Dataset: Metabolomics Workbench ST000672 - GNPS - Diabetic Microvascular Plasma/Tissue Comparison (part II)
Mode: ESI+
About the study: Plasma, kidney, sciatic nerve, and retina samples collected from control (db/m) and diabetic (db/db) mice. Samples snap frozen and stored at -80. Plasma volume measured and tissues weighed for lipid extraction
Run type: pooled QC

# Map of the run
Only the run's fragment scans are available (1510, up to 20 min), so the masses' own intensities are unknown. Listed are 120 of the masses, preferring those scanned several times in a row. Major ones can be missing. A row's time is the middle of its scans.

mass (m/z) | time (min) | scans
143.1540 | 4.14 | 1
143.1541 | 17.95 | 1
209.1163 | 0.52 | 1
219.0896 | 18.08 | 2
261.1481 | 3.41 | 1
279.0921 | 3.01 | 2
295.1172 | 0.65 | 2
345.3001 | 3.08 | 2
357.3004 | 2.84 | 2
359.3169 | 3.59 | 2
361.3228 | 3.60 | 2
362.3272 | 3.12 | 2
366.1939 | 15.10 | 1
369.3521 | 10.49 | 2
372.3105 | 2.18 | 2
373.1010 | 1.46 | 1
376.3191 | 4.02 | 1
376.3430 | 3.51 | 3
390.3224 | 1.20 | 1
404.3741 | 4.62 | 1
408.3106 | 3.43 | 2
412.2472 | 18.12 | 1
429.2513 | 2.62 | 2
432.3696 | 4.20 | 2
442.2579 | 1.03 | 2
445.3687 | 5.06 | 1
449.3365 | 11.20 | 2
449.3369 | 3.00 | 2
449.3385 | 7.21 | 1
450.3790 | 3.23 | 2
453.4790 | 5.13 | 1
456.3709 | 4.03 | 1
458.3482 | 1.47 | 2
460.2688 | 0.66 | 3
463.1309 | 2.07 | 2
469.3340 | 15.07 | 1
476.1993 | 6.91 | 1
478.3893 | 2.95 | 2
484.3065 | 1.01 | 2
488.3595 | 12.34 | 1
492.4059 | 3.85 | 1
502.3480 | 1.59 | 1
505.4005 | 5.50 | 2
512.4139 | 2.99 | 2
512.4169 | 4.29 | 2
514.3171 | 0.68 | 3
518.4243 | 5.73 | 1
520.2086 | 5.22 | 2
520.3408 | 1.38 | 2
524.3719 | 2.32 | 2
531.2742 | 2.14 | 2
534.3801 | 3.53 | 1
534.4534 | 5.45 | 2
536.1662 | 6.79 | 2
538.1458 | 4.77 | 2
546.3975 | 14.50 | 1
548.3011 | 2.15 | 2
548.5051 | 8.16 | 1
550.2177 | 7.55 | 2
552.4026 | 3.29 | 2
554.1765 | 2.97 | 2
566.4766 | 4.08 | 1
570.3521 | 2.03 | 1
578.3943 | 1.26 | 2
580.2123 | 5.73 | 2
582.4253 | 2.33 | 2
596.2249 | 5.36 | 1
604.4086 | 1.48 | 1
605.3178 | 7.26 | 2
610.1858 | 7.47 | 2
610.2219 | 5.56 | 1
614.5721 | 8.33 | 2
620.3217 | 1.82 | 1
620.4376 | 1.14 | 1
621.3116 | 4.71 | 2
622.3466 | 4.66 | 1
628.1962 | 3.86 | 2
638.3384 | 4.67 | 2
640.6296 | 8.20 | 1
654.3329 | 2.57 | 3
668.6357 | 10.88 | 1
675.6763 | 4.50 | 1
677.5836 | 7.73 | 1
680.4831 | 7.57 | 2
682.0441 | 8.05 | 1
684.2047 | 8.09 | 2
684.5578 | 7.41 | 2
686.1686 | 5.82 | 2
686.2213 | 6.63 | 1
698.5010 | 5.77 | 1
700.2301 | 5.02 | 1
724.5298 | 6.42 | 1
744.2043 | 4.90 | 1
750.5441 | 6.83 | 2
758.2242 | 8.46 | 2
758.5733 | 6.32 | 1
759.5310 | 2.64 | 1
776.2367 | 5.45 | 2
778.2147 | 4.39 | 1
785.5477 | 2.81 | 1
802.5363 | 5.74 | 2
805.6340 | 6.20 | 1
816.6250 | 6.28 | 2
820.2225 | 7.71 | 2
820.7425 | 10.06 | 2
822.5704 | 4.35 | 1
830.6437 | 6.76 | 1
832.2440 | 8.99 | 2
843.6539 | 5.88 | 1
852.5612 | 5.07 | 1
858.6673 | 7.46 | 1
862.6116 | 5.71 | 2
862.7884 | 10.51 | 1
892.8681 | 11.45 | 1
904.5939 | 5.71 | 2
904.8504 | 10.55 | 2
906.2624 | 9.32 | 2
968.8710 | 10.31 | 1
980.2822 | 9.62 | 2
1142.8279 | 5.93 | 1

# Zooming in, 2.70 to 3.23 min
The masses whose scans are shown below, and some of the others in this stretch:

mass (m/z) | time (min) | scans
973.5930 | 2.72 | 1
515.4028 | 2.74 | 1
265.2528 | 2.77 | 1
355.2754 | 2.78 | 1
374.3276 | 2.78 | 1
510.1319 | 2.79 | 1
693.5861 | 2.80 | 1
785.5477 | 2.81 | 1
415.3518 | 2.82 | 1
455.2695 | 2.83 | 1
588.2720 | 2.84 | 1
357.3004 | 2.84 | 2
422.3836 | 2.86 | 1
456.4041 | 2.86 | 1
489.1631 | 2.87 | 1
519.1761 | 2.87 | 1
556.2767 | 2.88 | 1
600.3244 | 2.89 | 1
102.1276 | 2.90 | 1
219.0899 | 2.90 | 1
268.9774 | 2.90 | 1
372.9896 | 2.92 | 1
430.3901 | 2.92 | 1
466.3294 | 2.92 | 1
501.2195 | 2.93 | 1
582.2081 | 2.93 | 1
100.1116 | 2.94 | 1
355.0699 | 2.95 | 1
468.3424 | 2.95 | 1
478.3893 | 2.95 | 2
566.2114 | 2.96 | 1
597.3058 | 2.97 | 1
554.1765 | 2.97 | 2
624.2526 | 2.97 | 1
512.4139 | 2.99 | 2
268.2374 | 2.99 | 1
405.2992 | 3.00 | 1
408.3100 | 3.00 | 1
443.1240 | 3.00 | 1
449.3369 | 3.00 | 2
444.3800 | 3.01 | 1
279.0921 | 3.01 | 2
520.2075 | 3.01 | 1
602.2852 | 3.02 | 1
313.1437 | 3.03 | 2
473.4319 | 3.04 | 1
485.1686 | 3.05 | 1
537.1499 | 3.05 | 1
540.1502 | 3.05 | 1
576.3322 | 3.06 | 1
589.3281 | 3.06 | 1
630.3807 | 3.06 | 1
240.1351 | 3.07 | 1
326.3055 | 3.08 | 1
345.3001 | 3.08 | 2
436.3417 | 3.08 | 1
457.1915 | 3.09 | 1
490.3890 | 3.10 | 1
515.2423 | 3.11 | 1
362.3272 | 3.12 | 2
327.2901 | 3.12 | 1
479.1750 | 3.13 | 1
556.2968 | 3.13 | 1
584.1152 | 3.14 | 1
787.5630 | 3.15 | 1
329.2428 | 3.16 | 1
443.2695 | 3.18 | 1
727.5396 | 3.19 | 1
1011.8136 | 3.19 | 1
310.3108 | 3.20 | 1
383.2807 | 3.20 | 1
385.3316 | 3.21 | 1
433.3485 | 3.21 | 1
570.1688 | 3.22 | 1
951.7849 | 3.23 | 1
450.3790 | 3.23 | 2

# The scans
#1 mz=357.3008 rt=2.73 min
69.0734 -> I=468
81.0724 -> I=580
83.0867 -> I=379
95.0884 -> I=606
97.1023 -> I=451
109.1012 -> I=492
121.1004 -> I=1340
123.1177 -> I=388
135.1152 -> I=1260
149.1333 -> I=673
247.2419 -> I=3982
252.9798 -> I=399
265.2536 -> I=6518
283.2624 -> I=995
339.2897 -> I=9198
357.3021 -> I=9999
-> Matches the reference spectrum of MG 18:1: C21H40O4, ion [M+H]+.
Peak assignments:
m/z 83.0867 C6H11+
m/z 97.1023 C7H13+
m/z 109.1012 C8H13+
m/z 123.1177 C9H15+
m/z 149.1333 C11H17+
m/z 247.2419 C18H31+
m/z 265.2536 C18H33O+ (C3H8O3 lost)
m/z 339.2897 C21H39O3+ (H2O lost)
m/z 357.3021 C21H41O4+ precursor

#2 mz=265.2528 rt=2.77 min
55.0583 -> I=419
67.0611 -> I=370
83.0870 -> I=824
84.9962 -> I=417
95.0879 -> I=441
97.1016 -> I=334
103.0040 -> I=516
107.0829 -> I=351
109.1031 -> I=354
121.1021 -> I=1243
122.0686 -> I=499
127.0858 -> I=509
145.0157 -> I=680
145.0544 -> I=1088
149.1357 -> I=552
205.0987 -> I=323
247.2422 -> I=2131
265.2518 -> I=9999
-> Composition C18H33O+; not identified further. May be an in-source fragment.

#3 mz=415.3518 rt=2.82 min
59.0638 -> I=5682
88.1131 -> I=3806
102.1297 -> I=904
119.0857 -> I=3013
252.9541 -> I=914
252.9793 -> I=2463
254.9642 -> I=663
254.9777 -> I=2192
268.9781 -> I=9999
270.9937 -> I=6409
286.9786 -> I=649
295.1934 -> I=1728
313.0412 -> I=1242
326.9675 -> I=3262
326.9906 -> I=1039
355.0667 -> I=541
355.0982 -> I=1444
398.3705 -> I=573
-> Low-mass fragments fit 119.0857 C9H11+, 88.1131 C5H14N+.

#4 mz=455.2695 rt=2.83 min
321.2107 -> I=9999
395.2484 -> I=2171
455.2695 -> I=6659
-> Ion formula probably C28H36N2NaO2+. This ion alone may not settle the call. Estimated probability 0.61.
Peak assignments:
m/z 321.2107 C22H27NO+•
m/z 395.2484 C26H32N2Na+ (C2H4O2 lost)
m/z 455.2695 C28H36N2NaO2+ precursor

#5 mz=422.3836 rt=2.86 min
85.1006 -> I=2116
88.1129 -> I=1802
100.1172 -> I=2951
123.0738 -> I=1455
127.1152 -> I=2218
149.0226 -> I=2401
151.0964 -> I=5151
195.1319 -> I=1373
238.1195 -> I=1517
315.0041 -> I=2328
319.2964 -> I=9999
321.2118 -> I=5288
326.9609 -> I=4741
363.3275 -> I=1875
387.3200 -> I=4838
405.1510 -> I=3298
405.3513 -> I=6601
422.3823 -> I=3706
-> Ion formula probably C23H52NO5+. This scan alone may not settle the call.

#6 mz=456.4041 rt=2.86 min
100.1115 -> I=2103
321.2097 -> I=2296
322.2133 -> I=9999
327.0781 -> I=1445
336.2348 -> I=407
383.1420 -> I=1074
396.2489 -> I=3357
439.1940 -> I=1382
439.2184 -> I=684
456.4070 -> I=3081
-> Ion formula probably C27H54NO4+. This scan alone may not settle the call. Some main peaks are unassigned, so the spectrum may be mixed.

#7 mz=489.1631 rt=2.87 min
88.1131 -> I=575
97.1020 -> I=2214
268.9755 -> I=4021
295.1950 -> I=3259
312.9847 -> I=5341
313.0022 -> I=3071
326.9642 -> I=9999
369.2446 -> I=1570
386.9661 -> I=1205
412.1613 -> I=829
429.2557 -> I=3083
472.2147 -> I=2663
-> Low-mass fragments fit 97.1020 C7H13+, 88.1131 C5H14N+.

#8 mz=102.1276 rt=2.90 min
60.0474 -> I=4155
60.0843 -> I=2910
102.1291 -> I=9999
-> Ion formula probably C6H16N+.

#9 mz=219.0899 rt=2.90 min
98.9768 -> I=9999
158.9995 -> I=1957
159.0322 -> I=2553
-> Likely metal adduct ion. Estimated probability 0.71.

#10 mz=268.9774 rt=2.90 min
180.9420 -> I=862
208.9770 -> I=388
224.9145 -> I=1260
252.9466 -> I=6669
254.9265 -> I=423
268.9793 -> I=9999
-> Likely inorganic or metal-containing ion. Estimated probability 0.80.

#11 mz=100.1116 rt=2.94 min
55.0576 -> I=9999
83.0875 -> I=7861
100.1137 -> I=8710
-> Composition C6H14N+; not identified further. This scan alone may not settle the call.

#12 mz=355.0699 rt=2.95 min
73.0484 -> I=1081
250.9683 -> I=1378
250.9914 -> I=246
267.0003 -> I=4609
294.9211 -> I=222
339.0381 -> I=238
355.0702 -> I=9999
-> Likely siloxane background ion. Estimated probability 0.95.

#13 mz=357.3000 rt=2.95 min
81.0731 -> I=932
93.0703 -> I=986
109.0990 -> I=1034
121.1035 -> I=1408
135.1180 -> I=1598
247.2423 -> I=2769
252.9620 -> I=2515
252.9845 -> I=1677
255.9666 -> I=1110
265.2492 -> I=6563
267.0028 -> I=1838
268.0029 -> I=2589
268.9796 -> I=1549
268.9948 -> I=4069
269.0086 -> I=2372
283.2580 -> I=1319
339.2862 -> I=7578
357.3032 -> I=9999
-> Composition C21H41O4+; not identified further.

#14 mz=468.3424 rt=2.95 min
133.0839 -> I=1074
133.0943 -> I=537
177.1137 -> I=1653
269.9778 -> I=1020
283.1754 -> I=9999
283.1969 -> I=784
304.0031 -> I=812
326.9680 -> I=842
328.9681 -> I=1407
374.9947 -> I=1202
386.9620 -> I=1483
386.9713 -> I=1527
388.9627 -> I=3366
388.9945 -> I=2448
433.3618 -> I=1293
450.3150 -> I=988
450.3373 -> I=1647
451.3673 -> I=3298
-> Ion formula probably C23H51NO6P+. This scan alone may not settle the call.

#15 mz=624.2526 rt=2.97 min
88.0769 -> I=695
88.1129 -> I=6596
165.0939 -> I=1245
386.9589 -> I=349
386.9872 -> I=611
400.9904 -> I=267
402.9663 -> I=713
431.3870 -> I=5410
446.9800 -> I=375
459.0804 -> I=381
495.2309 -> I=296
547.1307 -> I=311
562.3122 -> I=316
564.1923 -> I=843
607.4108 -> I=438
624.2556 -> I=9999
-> Ion formula probably C26H42NO16+. This scan alone may not settle the call. Estimated probability 0.75.
Peak assignments:
m/z 88.0769 C4H10NO+
m/z 88.1129 C5H14N+
m/z 564.1923 C23H34NO15+ (C3H8O lost)
m/z 624.2556 C26H42NO16+ precursor

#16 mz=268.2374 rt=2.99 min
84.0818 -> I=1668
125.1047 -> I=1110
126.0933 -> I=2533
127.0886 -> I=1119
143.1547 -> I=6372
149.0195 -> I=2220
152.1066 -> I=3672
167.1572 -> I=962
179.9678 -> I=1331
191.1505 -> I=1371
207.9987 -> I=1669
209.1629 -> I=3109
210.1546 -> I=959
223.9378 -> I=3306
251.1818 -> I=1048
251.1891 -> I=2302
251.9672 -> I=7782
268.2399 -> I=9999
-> Low-mass fragments fit 143.1547 C8H19N2+, 84.0818 C5H10N+. Often a marker: 84.0818 (lysine or pipecolate immonium); isomers are possible.

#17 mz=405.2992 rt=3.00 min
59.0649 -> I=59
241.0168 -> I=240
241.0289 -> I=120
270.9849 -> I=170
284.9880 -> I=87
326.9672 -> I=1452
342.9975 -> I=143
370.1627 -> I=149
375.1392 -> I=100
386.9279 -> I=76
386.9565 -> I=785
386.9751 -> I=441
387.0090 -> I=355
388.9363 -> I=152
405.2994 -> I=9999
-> Ion formula probably C23H42NaO4+. This ion alone may not settle the call.

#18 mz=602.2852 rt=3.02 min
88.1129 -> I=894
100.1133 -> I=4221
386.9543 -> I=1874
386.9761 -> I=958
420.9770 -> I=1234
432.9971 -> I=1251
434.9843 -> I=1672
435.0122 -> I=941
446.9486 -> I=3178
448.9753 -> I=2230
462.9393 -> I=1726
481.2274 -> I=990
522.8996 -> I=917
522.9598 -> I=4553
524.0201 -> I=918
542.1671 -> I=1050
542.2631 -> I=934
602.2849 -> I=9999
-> Losses from the precursor: C2H4O2 to 542.2631. Low-mass fragments fit 100.1133 C6H14N+, 88.1129 C5H14N+.

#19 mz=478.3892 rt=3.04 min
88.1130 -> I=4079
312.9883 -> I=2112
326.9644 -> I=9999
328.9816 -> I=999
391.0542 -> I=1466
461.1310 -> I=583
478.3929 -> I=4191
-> Composition C29H52NO4+; not identified further. This scan alone may not settle the call. Some main peaks are unassigned, so the spectrum may be mixed.

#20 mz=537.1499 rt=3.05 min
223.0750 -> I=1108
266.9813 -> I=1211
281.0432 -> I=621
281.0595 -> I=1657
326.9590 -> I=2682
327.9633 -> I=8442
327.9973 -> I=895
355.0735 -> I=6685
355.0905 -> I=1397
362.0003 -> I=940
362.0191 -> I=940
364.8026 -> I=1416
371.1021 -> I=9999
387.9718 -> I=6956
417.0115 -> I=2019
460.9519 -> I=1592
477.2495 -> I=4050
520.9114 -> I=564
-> Likely siloxane background ion. This scan alone may not settle the call. Estimated probability 0.93.

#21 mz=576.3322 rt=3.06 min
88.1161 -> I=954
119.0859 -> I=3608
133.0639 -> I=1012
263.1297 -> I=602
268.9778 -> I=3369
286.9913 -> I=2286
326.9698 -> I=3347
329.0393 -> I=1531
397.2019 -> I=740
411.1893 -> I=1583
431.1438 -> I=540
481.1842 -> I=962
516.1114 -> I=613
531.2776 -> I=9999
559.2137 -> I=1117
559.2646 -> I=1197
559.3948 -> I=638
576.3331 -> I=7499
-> Losses from the precursor: C2H7N to 531.2776. Low-mass fragments fit 119.0859 C9H11+.

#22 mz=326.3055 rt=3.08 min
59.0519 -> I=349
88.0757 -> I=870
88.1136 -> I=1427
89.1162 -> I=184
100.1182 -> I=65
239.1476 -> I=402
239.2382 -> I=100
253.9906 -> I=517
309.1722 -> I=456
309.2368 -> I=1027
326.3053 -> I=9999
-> Composition C20H40NO2+; not identified further.

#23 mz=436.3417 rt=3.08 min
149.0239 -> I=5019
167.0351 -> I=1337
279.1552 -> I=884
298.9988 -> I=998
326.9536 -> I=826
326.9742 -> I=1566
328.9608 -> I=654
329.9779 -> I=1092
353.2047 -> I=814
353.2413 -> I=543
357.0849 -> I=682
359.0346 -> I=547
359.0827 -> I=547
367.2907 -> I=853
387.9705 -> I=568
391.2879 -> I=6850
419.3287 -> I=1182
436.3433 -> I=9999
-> Ion formula probably C26H46NO4+. Estimated probability 0.52.
Structure candidates for C26H42O4 [M+NH4]+, most likely first:
Dinonyl phthalate, CCCCCCCCCOC(=O)c1ccccc1C(=O)OCCCCCCCCC: 5%
2-octadecoxycarbonylbenzoic acid, CCCCCCCCCCCCCCCCCCOC(=O)c1ccccc1C(=O)O: 4%
Octyl decyl phthalate, CCCCCCCCCCOC(=O)c1ccccc1C(=O)OCCCCCCCC: 3%
other: 88%
Peak assignments:
m/z 149.0239 C8H5O3+
m/z 167.0351 C8H7O4+
m/z 367.2907 C25H37NO+•
m/z 391.2879 C24H39O4+ (C2H7N lost)
m/z 436.3433 C26H46NO4+ precursor

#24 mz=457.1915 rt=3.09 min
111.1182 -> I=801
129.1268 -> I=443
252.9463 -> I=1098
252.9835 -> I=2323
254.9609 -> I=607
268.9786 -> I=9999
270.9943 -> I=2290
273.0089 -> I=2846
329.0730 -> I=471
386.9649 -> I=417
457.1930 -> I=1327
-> Low-mass fragments fit 111.1182 C8H15+. Candidate ion formulas, none certain: C23H29N4O4S+, score 0.11.

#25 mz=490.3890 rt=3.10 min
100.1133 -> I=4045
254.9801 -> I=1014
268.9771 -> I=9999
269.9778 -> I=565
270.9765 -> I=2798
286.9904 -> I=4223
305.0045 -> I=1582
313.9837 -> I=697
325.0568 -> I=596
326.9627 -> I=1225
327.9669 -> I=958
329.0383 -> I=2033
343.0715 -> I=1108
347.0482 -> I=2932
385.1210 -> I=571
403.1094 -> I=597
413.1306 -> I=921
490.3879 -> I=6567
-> Composition C30H52NO4+; not identified further. This scan alone may not settle the call. Some main peaks are unassigned, so the spectrum may be mixed.

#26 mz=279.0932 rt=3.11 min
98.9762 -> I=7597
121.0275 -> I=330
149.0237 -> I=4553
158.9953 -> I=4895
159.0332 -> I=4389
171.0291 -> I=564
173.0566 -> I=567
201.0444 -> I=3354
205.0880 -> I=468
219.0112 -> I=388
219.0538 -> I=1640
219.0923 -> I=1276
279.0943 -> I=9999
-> Composition C18H16OP+; not identified further. Some main peaks are unassigned, so the spectrum may be mixed.

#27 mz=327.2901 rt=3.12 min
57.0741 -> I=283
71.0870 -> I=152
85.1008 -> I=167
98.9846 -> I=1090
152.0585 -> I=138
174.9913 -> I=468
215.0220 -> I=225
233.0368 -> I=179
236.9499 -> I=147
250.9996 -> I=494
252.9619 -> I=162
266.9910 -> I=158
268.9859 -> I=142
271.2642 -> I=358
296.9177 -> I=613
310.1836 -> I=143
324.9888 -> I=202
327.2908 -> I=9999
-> Ion formula probably C20H39O3+. This scan alone may not settle the call.

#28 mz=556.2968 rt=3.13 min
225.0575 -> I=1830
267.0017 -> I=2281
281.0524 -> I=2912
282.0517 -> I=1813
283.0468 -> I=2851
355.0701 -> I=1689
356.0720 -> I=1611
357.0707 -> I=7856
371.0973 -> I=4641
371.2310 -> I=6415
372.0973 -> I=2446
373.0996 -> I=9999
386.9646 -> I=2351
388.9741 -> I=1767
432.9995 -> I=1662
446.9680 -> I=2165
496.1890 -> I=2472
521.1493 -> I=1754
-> Unknown.

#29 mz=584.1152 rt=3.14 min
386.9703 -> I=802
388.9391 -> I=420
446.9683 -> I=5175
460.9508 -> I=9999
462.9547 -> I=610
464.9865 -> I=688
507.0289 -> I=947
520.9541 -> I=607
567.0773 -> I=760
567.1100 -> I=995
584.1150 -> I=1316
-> Likely inorganic or metal-containing ion. Estimated probability 0.80.

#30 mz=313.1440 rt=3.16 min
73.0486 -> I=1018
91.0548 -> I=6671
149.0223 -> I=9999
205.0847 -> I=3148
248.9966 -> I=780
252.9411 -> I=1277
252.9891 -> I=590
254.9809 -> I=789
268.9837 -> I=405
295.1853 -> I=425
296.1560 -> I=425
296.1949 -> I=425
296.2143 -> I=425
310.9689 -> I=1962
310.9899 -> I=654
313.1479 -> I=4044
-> Composition C19H21O4+; not identified further. This scan alone may not settle the call.

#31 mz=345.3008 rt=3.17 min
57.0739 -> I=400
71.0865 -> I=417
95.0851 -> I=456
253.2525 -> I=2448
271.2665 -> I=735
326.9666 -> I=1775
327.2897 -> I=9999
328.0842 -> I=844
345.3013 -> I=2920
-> A weak lead: MG 17:0, C20H40O4, [M+H]+. Estimated probability 0.62.
Peak assignments:
m/z 71.0865 C5H11+
m/z 95.0851 C7H11+
m/z 253.2525 C17H33O+ (C3H8O3 lost)
m/z 327.2897 C20H39O3+ (H2O lost)
m/z 345.3013 C20H41O4+ precursor

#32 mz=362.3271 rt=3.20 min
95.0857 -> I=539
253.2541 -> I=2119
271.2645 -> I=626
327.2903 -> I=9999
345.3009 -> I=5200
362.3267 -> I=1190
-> Comes out with scan 31, and the two masses fit one molecule, C20H40O4, as [M+H]+ there and [M+NH4]+ here. Likely the lipid MG 17:0 (C20H40O4, [M+NH4]+). Estimated probability 0.83.
Peak assignments:
m/z 95.0857 C7H11+
m/z 253.2541 C17H33O+
m/z 271.2645 C17H35O2+ (C3H9NO2 lost)
m/z 327.2903 C20H39O3+ (H2O + NH3 lost)
m/z 345.3009 C20H41O4+ (NH3 lost)
m/z 362.3267 C20H44NO4+ precursor

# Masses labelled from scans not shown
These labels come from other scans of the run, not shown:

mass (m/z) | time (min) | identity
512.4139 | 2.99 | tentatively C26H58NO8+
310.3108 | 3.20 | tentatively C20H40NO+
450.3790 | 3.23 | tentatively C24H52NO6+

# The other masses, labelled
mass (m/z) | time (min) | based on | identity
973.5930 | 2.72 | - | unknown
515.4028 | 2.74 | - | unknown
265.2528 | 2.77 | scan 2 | probably C18H33O+
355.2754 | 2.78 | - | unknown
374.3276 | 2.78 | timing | probably [M+NH4]+ of the molecule that gives 357.3004 (putatively MG 18:1)
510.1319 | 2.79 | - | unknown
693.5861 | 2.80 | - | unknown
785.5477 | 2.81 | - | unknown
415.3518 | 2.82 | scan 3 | unknown
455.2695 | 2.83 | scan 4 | tentatively C28H36N2NaO2+
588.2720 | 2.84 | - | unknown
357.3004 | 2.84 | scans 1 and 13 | putatively MG 18:1, C21H40O4 [M+H]+
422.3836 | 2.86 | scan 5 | tentatively C23H52NO5+
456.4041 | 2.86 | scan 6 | tentatively C27H54NO4+ (the spectrum may be mixed)
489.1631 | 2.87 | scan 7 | unknown
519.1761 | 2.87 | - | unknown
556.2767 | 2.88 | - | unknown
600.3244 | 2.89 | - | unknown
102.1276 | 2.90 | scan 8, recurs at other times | tentatively C6H16N+ (perhaps background, or a peak's tail)
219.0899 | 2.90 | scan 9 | probably a metal adduct ion
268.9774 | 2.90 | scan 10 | probably an inorganic or metal-containing ion
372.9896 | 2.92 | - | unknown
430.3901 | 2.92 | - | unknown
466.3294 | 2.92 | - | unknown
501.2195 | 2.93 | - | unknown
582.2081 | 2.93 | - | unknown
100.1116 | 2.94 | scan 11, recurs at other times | probably C6H14N+ (perhaps background, or a peak's tail)
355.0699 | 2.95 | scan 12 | probably a siloxane background ion
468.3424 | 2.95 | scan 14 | tentatively C23H51NO6P+
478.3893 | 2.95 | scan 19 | probably C29H52NO4+ (the spectrum may be mixed)
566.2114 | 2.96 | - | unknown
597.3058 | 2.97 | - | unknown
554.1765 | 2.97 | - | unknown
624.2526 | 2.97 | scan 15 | tentatively C26H42NO16+
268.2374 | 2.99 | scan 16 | unknown
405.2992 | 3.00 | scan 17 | tentatively C23H42NaO4+
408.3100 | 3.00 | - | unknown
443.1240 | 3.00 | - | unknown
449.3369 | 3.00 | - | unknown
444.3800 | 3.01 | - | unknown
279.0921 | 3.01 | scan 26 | probably C18H16OP+ (the spectrum may be mixed)
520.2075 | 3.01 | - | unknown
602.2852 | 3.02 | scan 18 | unknown
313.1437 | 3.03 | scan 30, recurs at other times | probably C19H21O4+ (perhaps background, or a peak's tail)
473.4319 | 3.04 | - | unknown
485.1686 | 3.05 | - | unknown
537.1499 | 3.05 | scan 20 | probably a siloxane background ion
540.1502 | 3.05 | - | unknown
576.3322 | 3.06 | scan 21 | unknown
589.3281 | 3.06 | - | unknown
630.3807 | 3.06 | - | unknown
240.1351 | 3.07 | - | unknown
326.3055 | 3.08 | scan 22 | probably C20H40NO2+
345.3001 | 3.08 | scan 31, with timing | probably [M+H]+ of the molecule that gives 362.3272 (likely MG 17:0)
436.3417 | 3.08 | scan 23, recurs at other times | tentatively C26H46NO4+ (perhaps background, or a peak's tail)
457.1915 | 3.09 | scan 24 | unknown
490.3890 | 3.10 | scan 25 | probably C30H52NO4+ (the spectrum may be mixed)
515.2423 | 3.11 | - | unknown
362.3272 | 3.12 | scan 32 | likely MG 17:0, C20H40O4 [M+NH4]+
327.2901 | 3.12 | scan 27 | tentatively C20H39O3+
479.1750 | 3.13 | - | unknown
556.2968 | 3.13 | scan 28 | unknown
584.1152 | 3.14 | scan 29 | probably an inorganic or metal-containing ion
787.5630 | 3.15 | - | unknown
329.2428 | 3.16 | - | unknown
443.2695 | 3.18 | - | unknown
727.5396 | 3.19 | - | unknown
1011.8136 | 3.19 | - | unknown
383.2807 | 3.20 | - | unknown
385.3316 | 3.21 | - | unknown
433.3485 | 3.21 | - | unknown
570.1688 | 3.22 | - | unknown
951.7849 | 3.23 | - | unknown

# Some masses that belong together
- At 2.84 min, 2 masses probably come from one molecule, putatively MG 18:1 (C21H40O4): 357.3004 [M+H]+ and 374.3276 [M+NH4]+.
- At 3.12 min, 2 masses probably come from one molecule, likely MG 17:0 (C20H40O4): 362.3272 [M+NH4]+ and 345.3001 [M+H]+.